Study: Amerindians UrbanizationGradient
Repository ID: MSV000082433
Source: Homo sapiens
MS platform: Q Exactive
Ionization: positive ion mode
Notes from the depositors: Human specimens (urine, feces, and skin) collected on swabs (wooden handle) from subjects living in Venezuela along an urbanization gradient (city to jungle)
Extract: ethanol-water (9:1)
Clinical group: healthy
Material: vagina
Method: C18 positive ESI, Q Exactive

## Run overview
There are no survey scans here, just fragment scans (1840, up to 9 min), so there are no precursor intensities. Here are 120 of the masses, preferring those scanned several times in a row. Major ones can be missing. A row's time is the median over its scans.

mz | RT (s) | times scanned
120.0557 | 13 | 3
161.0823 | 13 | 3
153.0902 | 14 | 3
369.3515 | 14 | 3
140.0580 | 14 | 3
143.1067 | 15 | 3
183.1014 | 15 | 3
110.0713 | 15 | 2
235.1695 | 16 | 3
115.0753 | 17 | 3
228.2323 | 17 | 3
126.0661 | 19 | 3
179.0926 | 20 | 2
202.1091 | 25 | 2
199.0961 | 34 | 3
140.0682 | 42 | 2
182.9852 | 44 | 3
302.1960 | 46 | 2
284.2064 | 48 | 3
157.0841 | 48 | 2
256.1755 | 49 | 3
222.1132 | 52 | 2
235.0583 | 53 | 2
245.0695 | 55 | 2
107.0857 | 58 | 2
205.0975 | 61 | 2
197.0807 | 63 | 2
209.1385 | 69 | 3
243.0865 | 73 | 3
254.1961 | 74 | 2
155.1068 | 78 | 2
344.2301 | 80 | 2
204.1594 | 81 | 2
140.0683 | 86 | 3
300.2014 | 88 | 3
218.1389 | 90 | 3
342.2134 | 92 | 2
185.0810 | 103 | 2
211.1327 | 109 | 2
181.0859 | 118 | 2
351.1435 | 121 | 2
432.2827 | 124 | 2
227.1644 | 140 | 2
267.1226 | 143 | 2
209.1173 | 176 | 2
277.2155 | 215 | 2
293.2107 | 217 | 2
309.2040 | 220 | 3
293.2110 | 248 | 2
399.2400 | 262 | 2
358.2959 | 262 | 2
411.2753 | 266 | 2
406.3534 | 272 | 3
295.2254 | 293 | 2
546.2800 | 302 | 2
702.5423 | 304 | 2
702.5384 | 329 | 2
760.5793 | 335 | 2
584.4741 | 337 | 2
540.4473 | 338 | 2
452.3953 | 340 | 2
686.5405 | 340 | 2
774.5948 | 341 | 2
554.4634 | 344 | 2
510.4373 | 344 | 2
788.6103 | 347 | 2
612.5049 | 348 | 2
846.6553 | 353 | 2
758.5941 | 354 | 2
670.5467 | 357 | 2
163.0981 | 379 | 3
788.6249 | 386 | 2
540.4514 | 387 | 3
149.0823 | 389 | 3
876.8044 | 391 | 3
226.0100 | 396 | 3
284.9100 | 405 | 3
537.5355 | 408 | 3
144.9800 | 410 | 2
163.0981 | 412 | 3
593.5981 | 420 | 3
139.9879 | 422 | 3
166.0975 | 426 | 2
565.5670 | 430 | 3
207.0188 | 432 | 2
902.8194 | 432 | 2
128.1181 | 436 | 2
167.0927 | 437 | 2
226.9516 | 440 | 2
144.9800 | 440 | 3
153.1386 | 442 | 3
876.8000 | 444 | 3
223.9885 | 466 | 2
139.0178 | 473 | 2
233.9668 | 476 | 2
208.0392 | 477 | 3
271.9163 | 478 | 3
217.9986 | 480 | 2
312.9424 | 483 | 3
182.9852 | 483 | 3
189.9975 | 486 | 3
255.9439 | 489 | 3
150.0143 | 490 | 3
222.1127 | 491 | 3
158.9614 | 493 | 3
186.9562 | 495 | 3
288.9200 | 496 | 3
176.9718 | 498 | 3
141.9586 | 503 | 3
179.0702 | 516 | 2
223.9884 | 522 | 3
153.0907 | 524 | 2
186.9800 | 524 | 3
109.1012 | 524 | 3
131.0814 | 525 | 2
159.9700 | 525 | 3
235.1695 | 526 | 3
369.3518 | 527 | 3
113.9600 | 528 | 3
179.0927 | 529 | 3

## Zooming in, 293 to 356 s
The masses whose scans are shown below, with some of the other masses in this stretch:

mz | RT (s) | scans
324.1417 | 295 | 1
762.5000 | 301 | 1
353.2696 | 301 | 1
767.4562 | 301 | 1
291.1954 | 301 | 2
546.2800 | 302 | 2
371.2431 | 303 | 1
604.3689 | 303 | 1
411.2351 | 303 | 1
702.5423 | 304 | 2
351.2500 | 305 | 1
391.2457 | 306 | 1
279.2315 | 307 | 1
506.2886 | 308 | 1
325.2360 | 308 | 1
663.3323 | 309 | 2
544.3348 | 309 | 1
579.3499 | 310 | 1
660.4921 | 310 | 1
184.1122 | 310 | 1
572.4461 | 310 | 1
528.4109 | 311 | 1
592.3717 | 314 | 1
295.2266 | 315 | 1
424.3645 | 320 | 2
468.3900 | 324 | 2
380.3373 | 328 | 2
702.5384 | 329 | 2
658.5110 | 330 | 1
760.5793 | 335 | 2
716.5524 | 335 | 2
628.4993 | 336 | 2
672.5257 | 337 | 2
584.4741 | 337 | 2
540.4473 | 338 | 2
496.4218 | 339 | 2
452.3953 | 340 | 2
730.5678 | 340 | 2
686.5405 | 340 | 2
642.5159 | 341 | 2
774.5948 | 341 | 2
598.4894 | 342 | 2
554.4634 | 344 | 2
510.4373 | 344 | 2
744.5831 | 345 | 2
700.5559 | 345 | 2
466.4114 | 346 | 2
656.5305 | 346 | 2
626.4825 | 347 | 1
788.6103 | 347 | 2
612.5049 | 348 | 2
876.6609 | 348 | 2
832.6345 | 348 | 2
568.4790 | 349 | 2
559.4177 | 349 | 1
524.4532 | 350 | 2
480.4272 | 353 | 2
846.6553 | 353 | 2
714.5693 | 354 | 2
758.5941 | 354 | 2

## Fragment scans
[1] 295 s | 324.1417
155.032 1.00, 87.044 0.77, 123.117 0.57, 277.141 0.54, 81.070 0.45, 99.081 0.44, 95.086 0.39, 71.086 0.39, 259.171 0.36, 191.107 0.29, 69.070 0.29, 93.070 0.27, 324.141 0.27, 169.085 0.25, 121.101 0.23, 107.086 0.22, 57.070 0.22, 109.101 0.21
Likely formula C14H23NO6 ([M+Na]+, ion C14H23NNaO6+). This scan alone may not settle the call. (p = 0.90).
Peaks: 324.141 C14H23NNaO6+ precursor; 191.107 C12H15O2+; 169.085 C9H13O3+; 155.032 C5H8NaO4+; 123.117 C9H15+; 121.101 C9H13+; 109.101 C8H13+; 107.086 C8H11+; 99.081 C6H11O+; 95.086 C7H11+; 93.070 C7H9+; 87.044 C4H7O2+; 81.070 C6H9+; 71.086 C5H11+; 69.070 C5H9+; 57.070 C4H9+

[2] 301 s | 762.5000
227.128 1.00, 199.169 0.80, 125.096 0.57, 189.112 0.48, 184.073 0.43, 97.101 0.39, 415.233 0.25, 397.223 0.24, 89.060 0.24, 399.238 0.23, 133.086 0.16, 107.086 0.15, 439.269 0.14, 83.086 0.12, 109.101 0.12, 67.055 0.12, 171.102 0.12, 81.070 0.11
Fragments with one fitting formula: 171.102 C9H15O3+, 109.101 C8H13+, 107.086 C8H11+, 97.101 C7H13+, 89.060 C4H9O2+, 83.086 C6H11+, 81.070 C6H9+, 67.055 C5H7+. Often a marker: 89.060 (polyethylene glycol unit); isomers are possible.

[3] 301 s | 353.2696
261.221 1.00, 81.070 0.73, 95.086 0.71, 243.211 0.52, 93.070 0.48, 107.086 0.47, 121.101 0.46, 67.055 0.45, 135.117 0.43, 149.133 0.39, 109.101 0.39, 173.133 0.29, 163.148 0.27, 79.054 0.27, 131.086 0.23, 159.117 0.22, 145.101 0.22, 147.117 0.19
Tentatively the lipid MG 18:3 (C21H36O4, [M+H]+). (p = 0.57).
Peaks: 261.221 C18H29O+ loss of C3H8O3; 243.211 C18H27+; 173.133 C13H17+; 163.148 C12H19+; 159.117 C12H15+; 149.133 C11H17+; 147.117 C11H15+; 145.101 C11H13+; 135.117 C10H15+; 131.086 C10H11+; 121.101 C9H13+; 109.101 C8H13+; 107.086 C8H11+; 95.086 C7H11+; 93.070 C7H9+; 81.070 C6H9+; 79.054 C6H7+; 67.055 C5H7+

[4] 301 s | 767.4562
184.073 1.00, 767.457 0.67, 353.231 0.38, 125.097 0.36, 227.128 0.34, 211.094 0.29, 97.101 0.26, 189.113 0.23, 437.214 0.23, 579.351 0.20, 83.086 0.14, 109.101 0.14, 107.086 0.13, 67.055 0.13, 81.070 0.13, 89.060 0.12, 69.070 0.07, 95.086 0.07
Fragments with one fitting formula: 125.097 C8H13O+, 109.101 C8H13+, 107.086 C8H11+, 97.101 C7H13+, 95.086 C7H11+, 89.060 C4H9O2+, 83.086 C6H11+, 81.070 C6H9+, 69.070 C5H9+, 67.055 C5H7+.

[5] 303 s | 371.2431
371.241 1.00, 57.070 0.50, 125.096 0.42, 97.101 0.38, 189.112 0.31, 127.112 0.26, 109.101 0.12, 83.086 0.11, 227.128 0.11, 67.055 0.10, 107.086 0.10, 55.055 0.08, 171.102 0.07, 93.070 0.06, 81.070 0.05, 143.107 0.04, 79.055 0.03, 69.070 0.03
Tentative composition C20H35O6+. (p = 0.88).
Peaks: 371.241 C20H35O6+ precursor; 227.128 C12H19O4+; 189.112 C9H17O4+; 171.102 C9H15O3+; 143.107 C8H15O2+; 127.112 C8H15O+; 125.096 C8H13O+; 109.101 C8H13+; 107.086 C8H11+; 97.101 C7H13+; 93.070 C7H9+; 83.086 C6H11+; 81.070 C6H9+; 79.055 C6H7+; 69.070 C5H9+; 67.055 C5H7+; 57.070 C4H9+; 55.055 C4H7+

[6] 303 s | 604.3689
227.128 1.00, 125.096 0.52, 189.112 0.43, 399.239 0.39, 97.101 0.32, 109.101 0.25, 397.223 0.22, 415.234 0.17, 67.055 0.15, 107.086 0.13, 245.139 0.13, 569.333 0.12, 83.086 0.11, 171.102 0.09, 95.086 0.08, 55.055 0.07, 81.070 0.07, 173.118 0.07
Tentative composition C30H54NO11+.
Peaks: 569.333 C30H49O10+ loss of H2O + NH3; 415.234 C21H35O8+; 399.239 C21H35O7+; 397.223 C21H33O7+; 245.139 C12H21O5+; 227.128 C12H19O4+; 189.112 C9H17O4+; 173.118 C9H17O3+; 171.102 C9H15O3+; 125.096 C8H13O+; 109.101 C8H13+; 107.086 C8H11+; 97.101 C7H13+; 95.086 C7H11+; 83.086 C6H11+; 81.070 C6H9+; 67.055 C5H7+; 55.055 C4H7+

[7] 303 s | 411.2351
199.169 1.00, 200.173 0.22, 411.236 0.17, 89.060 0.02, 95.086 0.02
Tentative composition C20H36NaO7+.
Peaks: 411.236 C20H36NaO7+ precursor; 199.169 C12H23O2+

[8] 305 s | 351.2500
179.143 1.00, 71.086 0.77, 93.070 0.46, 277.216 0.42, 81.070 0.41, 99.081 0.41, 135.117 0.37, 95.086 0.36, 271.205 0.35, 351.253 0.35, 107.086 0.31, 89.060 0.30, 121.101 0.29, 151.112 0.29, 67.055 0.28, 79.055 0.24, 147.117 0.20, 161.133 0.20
Ranked ion formulas (unconfirmed): C19H36NaO4+ 0.09. Fragments with one fitting formula: 147.117 C11H15+, 135.117 C10H15+, 121.101 C9H13+, 107.086 C8H11+, 95.086 C7H11+, 93.070 C7H9+, 89.060 C4H9O2+, 81.070 C6H9+, 79.055 C6H7+, 71.086 C5H11+, 67.055 C5H7+. Often a marker: 89.060 (polyethylene glycol unit); isomers are possible.

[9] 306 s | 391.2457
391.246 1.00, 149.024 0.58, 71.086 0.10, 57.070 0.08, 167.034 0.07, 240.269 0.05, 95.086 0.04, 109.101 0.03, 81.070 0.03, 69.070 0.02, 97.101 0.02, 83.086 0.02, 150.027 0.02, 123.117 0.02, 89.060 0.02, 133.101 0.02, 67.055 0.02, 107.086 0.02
Likely formula C21H36O5 ([M+Na]+, ion C21H36NaO5+). This scan alone may not settle the call. (p = 0.88).
Peaks: 391.246 C21H36NaO5+ precursor; 167.034 C8H7O4+; 149.024 C8H5O3+; 109.101 C8H13+; 95.086 C7H11+; 81.070 C6H9+; 71.086 C5H11+; 57.070 C4H9+

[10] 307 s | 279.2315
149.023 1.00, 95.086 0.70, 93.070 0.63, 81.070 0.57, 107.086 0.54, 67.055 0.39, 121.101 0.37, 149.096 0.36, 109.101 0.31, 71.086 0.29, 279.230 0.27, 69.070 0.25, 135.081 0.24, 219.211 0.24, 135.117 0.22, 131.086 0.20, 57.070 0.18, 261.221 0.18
Composition C18H31O2+; not identified further. (p = 1.00). Likely class: Fatty Acyls.
Peaks: 279.230 C18H31O2+ precursor; 261.221 C18H29O+ loss of H2O; 219.211 C16H27+ loss of C2H4O2; 149.096 C10H13O+; 135.117 C10H15+; 135.081 C9H11O+; 131.086 C10H11+; 121.101 C9H13+; 109.101 C8H13+; 107.086 C8H11+; 95.086 C7H11+; 93.070 C7H9+; 81.070 C6H9+; 71.086 C5H11+; 69.070 C5H9+; 67.055 C5H7+; 57.070 C4H9+

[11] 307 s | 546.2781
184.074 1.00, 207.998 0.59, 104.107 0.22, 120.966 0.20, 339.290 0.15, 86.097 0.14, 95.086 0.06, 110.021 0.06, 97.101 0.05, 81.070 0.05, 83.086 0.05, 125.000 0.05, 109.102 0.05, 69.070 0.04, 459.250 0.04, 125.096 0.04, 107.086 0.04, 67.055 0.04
Tentative composition C24H46NNaO9P+. This ion alone may not settle the call. (p = 0.68).
Peaks: 339.290 C21H39O3+; 207.998 C3H8NNaO6P+; 125.096 C8H13O+; 110.021 C3H5NNaO2+; 109.102 C8H13+; 107.086 C8H11+; 104.107 C5H14NO+; 97.101 C7H13+; 95.086 C7H11+; 86.097 C5H12N+; 83.086 C6H11+; 81.070 C6H9+; 69.070 C5H9+

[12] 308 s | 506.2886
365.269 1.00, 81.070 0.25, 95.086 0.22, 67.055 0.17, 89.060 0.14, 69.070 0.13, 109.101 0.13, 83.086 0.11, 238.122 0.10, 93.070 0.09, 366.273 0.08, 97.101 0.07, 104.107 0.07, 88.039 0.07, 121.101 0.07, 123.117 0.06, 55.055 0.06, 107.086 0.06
Tentative composition C24H45NO8P+. (p = 0.90).
Peaks: 365.269 C22H37O4+; 238.122 C16H16NO+; 123.117 C9H15+; 121.101 C9H13+; 109.101 C8H13+; 107.086 C8H11+; 104.107 C5H14NO+; 97.101 C7H13+; 95.086 C7H11+; 93.070 C7H9+; 89.060 C4H9O2+; 88.039 C3H6NO2+; 83.086 C6H11+; 81.070 C6H9+; 69.070 C5H9+; 67.055 C5H7+; 55.055 C4H7+

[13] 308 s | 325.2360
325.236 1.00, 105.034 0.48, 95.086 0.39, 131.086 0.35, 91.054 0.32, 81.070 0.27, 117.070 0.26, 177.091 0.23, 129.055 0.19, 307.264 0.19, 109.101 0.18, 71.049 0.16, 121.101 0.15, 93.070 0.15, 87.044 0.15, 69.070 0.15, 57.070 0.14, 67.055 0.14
Likely formula C19H32O4 ([M+H]+, ion C19H33O4+). This scan alone may not settle the call. (p = 0.75).
Peaks: 325.236 C19H33O4+ precursor; 177.091 C11H13O2+; 131.086 C10H11+; 129.055 C6H9O3+; 121.101 C9H13+; 117.070 C9H9+; 109.101 C8H13+; 105.034 C7H5O+; 95.086 C7H11+; 93.070 C7H9+; 91.054 C7H7+; 87.044 C4H7O2+; 81.070 C6H9+; 71.049 C4H7O+; 69.070 C5H9+; 67.055 C5H7+; 57.070 C4H9+

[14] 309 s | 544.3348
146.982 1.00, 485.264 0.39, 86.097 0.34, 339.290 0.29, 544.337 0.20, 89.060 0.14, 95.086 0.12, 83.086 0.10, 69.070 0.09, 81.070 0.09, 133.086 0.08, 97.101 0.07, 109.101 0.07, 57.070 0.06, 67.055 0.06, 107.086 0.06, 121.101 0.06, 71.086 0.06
Likely the lipid LPC 18:1 (C26H52NO7P, [M+Na]+). (p = 0.89).
Peaks: 544.337 C26H52NNaO7P+ precursor; 485.264 C23H43NaO7P+ loss of C3H9N; 339.290 C21H39O3+; 146.982 C2H5NaO4P+; 121.101 C9H13+; 109.101 C8H13+; 107.086 C8H11+; 97.101 C7H13+; 95.086 C7H11+; 86.097 C5H12N+; 83.086 C6H11+; 81.070 C6H9+; 71.086 C5H11+; 69.070 C5H9+; 67.055 C5H7+; 57.070 C4H9+

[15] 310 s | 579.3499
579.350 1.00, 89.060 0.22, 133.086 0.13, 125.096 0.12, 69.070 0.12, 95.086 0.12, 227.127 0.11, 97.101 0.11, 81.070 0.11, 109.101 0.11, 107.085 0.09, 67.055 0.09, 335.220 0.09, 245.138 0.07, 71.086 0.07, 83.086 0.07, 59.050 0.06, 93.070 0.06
Ranked ion formulas (unconfirmed): C30H52NaO9+ 0.23; C32H51O9+ 0.09. Fragments with one fitting formula: 133.086 C6H13O3+, 109.101 C8H13+, 107.085 C8H11+, 97.101 C7H13+, 95.086 C7H11+, 93.070 C7H9+, 89.060 C4H9O2+, 83.086 C6H11+, 81.070 C6H9+, 71.086 C5H11+, 69.070 C5H9+, 67.055 C5H7+, 59.050 C3H7O+. Often a marker: 133.086 (polyethylene glycol unit), 89.060 (polyethylene glycol unit); isomers are possible.

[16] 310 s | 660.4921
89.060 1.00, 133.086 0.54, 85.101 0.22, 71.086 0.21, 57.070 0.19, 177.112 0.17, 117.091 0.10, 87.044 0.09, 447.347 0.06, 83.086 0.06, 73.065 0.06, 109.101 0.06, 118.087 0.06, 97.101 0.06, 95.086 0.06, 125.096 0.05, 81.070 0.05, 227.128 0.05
Tentatively CCCCCCCCCCOCCOCCOCCOCCOCCOCCOCCOCCOCCOCCOCCO or a related isomer (C32H66O12, [M+NH4]+). (p = 0.59). Likely class: Organooxygen compounds.
Peaks: 227.128 C12H19O4+; 177.112 C8H17O4+; 133.086 C6H13O3+; 125.096 C8H13O+; 117.091 C6H13O2+; 109.101 C8H13+; 97.101 C7H13+; 95.086 C7H11+; 89.060 C4H9O2+; 87.044 C4H7O2+; 85.101 C6H13+; 83.086 C6H11+; 81.070 C6H9+; 73.065 C4H9O+; 71.086 C5H11+; 57.070 C4H9+

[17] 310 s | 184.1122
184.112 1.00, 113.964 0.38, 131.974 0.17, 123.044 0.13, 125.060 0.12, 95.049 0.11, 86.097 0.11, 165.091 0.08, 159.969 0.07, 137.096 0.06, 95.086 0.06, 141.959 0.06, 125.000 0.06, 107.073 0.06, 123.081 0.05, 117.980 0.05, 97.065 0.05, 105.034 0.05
Not annotated.

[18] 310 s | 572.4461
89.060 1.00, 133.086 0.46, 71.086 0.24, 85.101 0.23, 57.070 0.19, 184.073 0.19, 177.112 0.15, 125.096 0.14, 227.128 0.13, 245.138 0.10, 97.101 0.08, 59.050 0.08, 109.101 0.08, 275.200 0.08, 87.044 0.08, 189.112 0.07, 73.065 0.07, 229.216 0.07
Fragments with one fitting formula: 109.101 C8H13+, 97.101 C7H13+, 89.060 C4H9O2+, 87.044 C4H7O2+, 85.101 C6H13+, 73.065 C4H9O+, 71.086 C5H11+, 59.050 C3H7O+, 57.070 C4H9+. Often a marker: 89.060 (polyethylene glycol unit); isomers are possible.

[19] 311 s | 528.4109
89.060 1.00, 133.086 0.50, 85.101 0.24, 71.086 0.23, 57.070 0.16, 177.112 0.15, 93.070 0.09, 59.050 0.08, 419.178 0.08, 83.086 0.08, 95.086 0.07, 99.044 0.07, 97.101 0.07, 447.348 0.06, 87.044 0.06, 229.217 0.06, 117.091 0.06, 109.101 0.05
Tentatively CCCCCCCCCCOCCOCCOCCOCCOCCOCCOCCOCCO or a related isomer (C26H54O9, [M+NH4]+). (p = 0.69). Likely class: Organooxygen compounds.
Peaks: 229.217 C14H29O2+; 177.112 C8H17O4+; 133.086 C6H13O3+; 117.091 C6H13O2+; 109.101 C8H13+; 99.044 C5H7O2+; 97.101 C7H13+; 95.086 C7H11+; 93.070 C7H9+; 89.060 C4H9O2+; 87.044 C4H7O2+; 85.101 C6H13+; 83.086 C6H11+; 71.086 C5H11+; 59.050 C3H7O+; 57.070 C4H9+

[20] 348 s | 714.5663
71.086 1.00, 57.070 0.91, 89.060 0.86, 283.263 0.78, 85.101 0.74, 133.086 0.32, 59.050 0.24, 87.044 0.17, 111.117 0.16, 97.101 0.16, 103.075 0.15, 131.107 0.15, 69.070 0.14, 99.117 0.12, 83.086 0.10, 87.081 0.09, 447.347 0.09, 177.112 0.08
Fragments with one fitting formula: 111.117 C8H15+, 99.117 C7H15+, 97.101 C7H13+, 89.060 C4H9O2+, 87.044 C4H7O2+, 85.101 C6H13+, 83.086 C6H11+, 71.086 C5H11+, 69.070 C5H9+, 59.050 C3H7O+, 57.070 C4H9+. Often a marker: 89.060 (polyethylene glycol unit); isomers are possible.

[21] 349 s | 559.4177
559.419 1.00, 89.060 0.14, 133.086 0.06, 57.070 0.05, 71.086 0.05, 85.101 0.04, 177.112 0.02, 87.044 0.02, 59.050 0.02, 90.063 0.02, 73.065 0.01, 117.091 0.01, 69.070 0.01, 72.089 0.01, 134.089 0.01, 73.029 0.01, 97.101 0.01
Likely formula C29H60O8 ([M+Na]+, ion C29H60NaO8+). This ion alone may not settle the call. (p = 0.71).
Peaks: 559.419 C29H60NaO8+ precursor; 117.091 C6H13O2+; 97.101 C7H13+; 87.044 C4H7O2+; 85.101 C6H13+; 73.065 C4H9O+; 73.029 C3H5O2+; 71.086 C5H11+; 69.070 C5H9+; 59.050 C3H7O+; 57.070 C4H9+

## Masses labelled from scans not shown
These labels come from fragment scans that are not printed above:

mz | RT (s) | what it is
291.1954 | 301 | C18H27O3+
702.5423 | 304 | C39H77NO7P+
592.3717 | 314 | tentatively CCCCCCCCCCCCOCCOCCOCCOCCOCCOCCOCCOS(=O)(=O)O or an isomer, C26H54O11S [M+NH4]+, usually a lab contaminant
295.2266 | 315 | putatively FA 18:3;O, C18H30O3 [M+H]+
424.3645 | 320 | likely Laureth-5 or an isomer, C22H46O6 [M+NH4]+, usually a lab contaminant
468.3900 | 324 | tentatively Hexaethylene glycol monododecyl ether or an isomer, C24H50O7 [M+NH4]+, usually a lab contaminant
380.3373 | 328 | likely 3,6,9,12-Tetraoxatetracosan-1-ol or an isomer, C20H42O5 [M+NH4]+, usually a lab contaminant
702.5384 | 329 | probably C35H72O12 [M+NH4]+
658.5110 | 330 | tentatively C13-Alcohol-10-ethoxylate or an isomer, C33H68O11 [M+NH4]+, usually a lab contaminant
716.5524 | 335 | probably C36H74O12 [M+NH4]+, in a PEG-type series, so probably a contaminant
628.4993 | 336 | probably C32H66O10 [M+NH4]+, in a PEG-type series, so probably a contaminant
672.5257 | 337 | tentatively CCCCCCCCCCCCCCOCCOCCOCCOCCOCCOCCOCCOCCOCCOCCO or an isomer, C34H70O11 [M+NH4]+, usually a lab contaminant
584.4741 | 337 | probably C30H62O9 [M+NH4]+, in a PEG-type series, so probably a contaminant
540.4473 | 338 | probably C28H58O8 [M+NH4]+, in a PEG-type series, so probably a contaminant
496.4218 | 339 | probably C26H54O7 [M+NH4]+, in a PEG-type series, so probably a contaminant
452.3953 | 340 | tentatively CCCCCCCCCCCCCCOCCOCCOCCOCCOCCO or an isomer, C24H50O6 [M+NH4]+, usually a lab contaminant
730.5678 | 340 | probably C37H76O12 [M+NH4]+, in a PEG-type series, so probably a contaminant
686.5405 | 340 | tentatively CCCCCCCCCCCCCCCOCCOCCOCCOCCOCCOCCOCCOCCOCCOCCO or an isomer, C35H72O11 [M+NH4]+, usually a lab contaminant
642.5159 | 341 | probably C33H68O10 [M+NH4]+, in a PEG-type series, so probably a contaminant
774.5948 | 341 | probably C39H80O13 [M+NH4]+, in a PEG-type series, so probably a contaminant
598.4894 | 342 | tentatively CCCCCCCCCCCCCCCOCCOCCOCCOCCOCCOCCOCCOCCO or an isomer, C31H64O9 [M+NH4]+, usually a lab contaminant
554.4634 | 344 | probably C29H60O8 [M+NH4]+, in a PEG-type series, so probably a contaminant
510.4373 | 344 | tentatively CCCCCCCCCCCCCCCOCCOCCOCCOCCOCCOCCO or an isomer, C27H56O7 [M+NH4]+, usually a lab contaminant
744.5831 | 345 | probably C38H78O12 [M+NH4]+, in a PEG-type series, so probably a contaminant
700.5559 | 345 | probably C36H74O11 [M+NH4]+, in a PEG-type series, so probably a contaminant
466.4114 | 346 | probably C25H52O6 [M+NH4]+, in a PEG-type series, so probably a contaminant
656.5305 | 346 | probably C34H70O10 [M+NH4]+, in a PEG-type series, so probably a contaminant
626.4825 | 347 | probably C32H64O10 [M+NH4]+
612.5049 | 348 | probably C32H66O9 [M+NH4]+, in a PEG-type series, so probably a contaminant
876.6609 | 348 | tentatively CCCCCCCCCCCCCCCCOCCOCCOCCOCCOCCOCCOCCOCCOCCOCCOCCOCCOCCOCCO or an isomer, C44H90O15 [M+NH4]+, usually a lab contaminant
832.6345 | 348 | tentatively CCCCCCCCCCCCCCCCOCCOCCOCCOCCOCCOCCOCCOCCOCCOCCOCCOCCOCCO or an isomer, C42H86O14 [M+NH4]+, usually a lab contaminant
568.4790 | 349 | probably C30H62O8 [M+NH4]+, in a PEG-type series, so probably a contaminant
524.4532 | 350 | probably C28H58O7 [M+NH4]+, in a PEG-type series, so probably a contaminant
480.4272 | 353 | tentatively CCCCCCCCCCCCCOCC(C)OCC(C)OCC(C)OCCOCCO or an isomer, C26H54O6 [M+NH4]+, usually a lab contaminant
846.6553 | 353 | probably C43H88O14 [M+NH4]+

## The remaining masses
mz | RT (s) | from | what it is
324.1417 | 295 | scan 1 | probably C14H23NO6 [M+Na]+
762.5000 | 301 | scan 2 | no label
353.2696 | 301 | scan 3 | tentatively MG 18:3, C21H36O4 [M+H]+
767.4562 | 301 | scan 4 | no label
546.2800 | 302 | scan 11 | tentatively C24H46NNaO9P+
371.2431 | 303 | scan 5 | tentatively C20H35O6+
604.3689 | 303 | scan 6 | tentatively C30H54NO11+
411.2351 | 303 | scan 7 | tentatively C20H36NaO7+
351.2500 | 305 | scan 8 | no label
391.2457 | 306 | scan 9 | probably C21H36O5 [M+Na]+
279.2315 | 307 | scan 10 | C18H31O2+
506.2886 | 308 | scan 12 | tentatively C24H45NO8P+
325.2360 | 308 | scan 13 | probably C19H32O4 [M+H]+
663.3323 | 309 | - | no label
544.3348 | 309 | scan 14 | likely LPC 18:1, C26H52NO7P [M+Na]+
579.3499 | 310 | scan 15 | no label
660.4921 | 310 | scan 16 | tentatively CCCCCCCCCCOCCOCCOCCOCCOCCOCCOCCOCCOCCOCCOCCO or an isomer, C32H66O12 [M+NH4]+, usually a lab contaminant
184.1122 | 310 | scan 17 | no label
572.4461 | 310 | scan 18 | no label
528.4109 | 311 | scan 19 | tentatively CCCCCCCCCCOCCOCCOCCOCCOCCOCCOCCOCCO or an isomer, C26H54O9 [M+NH4]+, usually a lab contaminant
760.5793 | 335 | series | probably an ethoxylated polymer, in a series with steps of C2H4O
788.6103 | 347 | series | probably an ethoxylated polymer, in a series with steps of C2H4O
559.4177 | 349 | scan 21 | probably C29H60O8 [M+Na]+
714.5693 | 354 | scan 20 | no label
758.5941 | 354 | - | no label